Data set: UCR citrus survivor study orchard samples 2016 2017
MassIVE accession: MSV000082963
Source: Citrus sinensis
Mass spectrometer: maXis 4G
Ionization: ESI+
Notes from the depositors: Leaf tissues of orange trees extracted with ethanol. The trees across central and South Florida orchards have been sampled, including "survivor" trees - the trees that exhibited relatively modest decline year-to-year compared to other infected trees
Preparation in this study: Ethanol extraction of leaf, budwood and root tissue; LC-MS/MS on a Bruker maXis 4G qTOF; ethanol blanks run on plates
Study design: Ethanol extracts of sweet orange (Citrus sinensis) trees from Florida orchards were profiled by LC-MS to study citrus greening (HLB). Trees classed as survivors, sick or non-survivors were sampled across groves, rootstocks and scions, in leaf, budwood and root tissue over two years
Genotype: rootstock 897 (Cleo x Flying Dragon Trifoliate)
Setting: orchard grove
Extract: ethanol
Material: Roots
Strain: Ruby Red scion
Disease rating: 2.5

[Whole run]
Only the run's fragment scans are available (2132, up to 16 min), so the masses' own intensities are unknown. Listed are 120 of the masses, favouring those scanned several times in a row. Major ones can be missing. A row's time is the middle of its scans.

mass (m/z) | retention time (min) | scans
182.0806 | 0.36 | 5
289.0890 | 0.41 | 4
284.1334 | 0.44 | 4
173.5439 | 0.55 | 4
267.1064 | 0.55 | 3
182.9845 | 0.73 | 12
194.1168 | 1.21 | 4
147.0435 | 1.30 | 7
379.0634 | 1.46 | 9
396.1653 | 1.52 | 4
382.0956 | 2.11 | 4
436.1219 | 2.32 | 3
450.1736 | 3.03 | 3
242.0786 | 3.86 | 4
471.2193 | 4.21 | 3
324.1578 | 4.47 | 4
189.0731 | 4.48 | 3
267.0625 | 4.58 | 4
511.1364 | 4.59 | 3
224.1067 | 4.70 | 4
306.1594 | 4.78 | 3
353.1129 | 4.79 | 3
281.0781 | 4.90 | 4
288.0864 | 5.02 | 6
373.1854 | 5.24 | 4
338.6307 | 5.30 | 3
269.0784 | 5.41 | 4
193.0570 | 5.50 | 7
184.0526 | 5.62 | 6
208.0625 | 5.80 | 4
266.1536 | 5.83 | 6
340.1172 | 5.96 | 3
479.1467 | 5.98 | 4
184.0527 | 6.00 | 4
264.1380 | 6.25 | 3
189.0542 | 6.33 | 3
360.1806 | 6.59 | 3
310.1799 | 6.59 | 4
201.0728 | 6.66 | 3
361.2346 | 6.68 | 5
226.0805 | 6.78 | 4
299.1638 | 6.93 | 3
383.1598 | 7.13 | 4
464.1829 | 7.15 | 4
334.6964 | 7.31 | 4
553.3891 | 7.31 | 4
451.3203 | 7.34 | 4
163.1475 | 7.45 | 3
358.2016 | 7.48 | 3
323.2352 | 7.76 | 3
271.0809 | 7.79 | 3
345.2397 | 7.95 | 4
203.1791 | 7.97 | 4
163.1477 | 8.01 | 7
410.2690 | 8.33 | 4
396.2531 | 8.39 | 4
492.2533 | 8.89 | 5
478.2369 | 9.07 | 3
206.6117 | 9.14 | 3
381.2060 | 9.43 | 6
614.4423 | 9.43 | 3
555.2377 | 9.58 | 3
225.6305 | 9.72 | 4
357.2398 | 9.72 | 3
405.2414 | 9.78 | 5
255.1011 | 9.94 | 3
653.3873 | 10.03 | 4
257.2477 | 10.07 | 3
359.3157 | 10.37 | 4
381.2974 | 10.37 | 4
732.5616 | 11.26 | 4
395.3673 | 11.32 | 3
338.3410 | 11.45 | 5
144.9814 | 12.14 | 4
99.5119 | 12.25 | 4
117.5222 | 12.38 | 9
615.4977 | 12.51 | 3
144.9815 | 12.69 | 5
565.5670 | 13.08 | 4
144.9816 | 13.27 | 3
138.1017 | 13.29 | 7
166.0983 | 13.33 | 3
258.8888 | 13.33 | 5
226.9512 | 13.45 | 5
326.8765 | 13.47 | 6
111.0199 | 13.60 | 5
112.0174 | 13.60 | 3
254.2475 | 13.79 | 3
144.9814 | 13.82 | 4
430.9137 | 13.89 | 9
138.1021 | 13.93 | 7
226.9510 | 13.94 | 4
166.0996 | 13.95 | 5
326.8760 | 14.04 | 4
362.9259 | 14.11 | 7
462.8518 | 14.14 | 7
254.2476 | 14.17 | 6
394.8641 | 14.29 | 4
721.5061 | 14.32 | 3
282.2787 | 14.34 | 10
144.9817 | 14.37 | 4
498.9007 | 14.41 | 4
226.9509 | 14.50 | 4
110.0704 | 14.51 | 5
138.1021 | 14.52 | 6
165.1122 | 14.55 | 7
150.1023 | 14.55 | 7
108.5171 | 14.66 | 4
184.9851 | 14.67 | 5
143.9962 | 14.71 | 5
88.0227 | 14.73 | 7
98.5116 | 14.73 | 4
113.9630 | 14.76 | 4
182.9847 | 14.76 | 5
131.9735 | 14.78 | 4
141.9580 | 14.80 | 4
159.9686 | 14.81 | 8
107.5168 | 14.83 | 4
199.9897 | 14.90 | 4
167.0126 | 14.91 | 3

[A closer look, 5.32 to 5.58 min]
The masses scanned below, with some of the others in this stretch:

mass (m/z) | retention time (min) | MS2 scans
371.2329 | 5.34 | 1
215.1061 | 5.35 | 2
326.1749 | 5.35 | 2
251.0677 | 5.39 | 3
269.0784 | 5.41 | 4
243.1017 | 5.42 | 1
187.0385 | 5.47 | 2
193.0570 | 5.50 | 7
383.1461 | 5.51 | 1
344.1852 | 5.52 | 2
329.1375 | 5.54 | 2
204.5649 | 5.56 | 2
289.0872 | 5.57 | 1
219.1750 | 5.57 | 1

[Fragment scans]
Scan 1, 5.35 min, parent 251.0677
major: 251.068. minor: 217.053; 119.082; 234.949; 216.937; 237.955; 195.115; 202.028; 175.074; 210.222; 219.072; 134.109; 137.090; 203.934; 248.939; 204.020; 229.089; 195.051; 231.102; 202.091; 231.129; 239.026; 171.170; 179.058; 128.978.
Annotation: Best ion formula, uncertain: C14H12NaO3+. This scan alone may not settle the call.

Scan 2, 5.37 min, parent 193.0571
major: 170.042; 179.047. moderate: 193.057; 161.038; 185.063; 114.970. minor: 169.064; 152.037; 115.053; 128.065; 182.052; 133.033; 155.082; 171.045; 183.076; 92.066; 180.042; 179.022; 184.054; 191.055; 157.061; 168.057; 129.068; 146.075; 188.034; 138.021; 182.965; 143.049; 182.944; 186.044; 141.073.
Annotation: Probably not a sample metabolite as such: calcium adduct ion, CaC6H17O2S+. Estimated probability 0.65.

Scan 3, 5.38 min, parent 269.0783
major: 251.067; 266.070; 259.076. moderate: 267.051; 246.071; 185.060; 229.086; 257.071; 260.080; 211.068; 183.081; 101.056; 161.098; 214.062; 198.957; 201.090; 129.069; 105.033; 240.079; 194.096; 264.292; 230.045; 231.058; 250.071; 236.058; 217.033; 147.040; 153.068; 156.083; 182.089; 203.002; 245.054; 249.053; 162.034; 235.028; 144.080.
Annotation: Precursor loses H2O to 251.067.

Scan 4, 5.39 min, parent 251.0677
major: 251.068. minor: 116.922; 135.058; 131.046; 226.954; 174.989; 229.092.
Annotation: Best ion formula, uncertain: C14H12NaO3+. This scan alone may not settle the call.

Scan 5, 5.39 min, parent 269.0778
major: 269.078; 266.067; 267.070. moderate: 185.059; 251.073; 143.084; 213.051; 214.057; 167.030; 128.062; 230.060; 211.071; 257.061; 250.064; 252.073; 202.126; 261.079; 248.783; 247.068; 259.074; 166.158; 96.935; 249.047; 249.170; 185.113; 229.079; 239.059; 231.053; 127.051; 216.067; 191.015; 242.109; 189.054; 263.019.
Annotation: Composition C14H14NaO4+; not identified further. This scan alone may not settle the call. Some main peaks are unassigned, so the spectrum may be mixed.

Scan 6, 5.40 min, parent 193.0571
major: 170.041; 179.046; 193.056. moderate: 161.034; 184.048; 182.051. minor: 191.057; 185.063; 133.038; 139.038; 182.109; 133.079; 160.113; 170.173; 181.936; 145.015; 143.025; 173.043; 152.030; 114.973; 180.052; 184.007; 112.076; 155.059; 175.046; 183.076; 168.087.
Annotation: Probably not a sample metabolite as such: calcium adduct ion, CaC6H17O2S+. Estimated probability 0.65.

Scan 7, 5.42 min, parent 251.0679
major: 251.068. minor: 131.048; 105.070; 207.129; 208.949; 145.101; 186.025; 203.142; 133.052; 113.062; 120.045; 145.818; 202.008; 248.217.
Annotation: Best ion formula, uncertain: C14H12NaO3+. This scan alone may not settle the call.

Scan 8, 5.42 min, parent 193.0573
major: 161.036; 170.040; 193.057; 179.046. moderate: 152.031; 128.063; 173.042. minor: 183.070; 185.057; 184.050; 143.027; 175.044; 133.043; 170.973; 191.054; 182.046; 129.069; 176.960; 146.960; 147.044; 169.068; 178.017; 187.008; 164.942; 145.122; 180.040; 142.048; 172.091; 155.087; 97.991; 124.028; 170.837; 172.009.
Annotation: Probably not a sample metabolite as such: calcium adduct ion, CaC6H17O2S+. Estimated probability 0.60.

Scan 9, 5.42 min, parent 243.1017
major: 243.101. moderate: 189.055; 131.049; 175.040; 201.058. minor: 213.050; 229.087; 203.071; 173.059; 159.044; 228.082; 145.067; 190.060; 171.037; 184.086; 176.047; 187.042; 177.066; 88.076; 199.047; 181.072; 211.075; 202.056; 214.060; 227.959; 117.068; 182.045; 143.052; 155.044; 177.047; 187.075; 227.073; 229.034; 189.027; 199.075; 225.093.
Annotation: Composition C15H15O3+; not identified further. This scan alone may not settle the call. Estimated probability 0.97.
Candidates, with the chance of each: 0.13 Auraptenol, C=C(C)C(O)Cc1c(OC)ccc2ccc(=O)oc12 as [M+H-H2O]+; 0.05 Micromarin F, COc1ccc2ccc(=O)oc2c1CC=C(C)CO as [M+H-H2O]+; 0.05 Meranzin, COc1ccc2ccc(=O)oc2c1CC(O)C(C)(C)O as [M+H-2H2O]+; 0.77 something else
Annotated peaks: m/z 117.068 C9H9+; m/z 131.049 C9H7O+; m/z 159.044 C10H7O2+; m/z 173.059 C11H9O2+; m/z 187.075 C12H11O2+; m/z 189.055 C11H9O3+; m/z 199.075 C13H11O2+; m/z 211.075 C14H11O2+; m/z 243.101 C15H15O3+ (precursor)

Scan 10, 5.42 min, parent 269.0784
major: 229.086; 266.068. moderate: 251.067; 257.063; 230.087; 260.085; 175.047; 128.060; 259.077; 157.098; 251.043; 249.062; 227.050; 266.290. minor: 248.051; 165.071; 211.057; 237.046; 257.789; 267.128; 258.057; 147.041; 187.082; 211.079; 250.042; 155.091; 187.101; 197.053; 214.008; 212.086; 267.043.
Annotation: Best ion formula, uncertain: C14H14NaO4+. Some main peaks are unassigned, so the spectrum may be mixed.

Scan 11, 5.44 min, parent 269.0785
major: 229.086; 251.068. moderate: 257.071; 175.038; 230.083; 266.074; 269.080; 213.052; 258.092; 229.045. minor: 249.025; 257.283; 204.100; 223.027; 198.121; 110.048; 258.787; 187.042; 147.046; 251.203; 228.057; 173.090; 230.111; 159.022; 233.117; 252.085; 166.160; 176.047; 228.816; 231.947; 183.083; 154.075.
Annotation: Best ion formula, uncertain: C14H14NaO4+. Estimated probability 0.58.
Annotated peaks: m/z 175.038 C10H7O3+; m/z 229.045 C11H10NaO4+; m/z 229.086 C14H13O3+; m/z 251.068 C14H12NaO3+; m/z 269.080 C14H14NaO4+ (precursor)

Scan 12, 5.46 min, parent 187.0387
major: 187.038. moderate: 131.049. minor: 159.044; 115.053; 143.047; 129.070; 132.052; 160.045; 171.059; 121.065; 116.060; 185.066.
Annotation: Likely formula C11H6O3 ([M+H]+, ion C11H7O3+). Estimated probability 0.95. Likely class: Coumarins and derivatives.
Annotated peaks: m/z 115.053 C9H7+; m/z 131.049 C9H7O+; m/z 159.044 C10H7O2+; m/z 187.038 C11H7O3+ (precursor)

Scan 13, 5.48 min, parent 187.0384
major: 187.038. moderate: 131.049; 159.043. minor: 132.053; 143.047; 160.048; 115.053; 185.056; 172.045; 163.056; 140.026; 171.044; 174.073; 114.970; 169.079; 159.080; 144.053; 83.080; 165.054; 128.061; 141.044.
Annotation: Likely formula C11H6O3 ([M+H]+, ion C11H7O3+). Estimated probability 0.95. Likely class: Coumarins and derivatives.
Annotated peaks: m/z 115.053 C9H7+; m/z 131.049 C9H7O+; m/z 143.047 C10H7O+; m/z 159.043 C10H7O2+; m/z 187.038 C11H7O3+ (precursor)

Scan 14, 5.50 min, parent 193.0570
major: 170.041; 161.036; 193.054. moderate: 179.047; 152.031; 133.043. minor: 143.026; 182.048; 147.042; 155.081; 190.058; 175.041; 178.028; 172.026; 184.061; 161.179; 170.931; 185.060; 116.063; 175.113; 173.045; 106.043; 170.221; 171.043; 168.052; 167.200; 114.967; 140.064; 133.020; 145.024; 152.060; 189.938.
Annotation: Probably not a sample metabolite as such: calcium adduct ion, CaC6H17O2S+. Estimated probability 0.59.

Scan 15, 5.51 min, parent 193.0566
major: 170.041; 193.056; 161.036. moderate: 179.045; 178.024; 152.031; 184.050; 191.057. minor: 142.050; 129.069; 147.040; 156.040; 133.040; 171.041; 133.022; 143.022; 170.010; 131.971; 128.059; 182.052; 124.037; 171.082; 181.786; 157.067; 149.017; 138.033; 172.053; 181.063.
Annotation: Probably not a sample metabolite as such: calcium adduct ion, CaC6H17O2S+. Estimated probability 0.59.

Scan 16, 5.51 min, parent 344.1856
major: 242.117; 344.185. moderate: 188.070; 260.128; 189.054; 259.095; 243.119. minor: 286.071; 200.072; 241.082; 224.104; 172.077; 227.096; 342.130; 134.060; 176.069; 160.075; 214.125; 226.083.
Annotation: Composition C20H26NO4+; not identified further. Estimated probability 1.00. Likely class: Quinolines and derivatives.
Annotated peaks: m/z 188.070 C11H10NO2+; m/z 189.054 C11H9O3+; m/z 224.104 C15H14NO+; m/z 242.117 C15H16NO2+; m/z 259.095 C15H15O4+; m/z 260.128 C15H18NO3+; m/z 344.185 C20H26NO4+ (precursor)

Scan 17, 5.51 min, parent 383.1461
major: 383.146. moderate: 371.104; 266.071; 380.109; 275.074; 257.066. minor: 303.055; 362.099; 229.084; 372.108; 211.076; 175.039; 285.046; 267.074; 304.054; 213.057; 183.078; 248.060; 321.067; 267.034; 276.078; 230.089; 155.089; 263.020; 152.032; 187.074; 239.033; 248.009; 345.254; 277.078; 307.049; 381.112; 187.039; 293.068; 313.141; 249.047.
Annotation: Best ion formula, uncertain: C20H24NaO6+. This scan alone may not settle the call.

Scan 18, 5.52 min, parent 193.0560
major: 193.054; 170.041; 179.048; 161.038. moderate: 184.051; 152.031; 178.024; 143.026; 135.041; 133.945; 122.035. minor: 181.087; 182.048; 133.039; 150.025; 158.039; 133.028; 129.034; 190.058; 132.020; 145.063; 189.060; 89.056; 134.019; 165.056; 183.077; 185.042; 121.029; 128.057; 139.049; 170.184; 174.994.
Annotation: Probably not a sample metabolite as such: calcium adduct ion, CaC6H17O2S+. Estimated probability 0.59.

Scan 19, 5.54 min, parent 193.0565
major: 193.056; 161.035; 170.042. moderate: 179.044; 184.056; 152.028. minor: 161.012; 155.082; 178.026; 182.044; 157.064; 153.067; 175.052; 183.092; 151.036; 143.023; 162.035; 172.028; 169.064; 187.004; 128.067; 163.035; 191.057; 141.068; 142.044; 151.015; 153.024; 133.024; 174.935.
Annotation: Probably not a sample metabolite as such: calcium adduct ion, CaC6H17O2S+. Estimated probability 0.59.

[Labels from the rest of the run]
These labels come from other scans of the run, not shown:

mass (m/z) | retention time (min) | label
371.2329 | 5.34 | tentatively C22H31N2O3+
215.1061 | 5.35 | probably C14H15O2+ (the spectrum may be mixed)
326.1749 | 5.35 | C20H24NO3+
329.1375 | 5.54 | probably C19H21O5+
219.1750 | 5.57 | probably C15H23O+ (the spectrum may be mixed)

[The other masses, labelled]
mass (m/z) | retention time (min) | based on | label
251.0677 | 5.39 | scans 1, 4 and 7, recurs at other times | tentatively C14H12NaO3+ (perhaps background, or a peak's tail)
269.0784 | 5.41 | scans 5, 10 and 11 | probably C14H14NaO4+ (the spectrum may be mixed)
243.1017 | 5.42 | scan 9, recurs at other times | probably C15H15O3+ (perhaps background, or a peak's tail)
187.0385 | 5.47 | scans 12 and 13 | probably C11H6O3 [M+H]+
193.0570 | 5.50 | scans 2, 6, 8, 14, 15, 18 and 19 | probably a calcium adduct ion
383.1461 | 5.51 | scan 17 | tentatively C20H24NaO6+
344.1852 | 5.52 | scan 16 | C20H26NO4+
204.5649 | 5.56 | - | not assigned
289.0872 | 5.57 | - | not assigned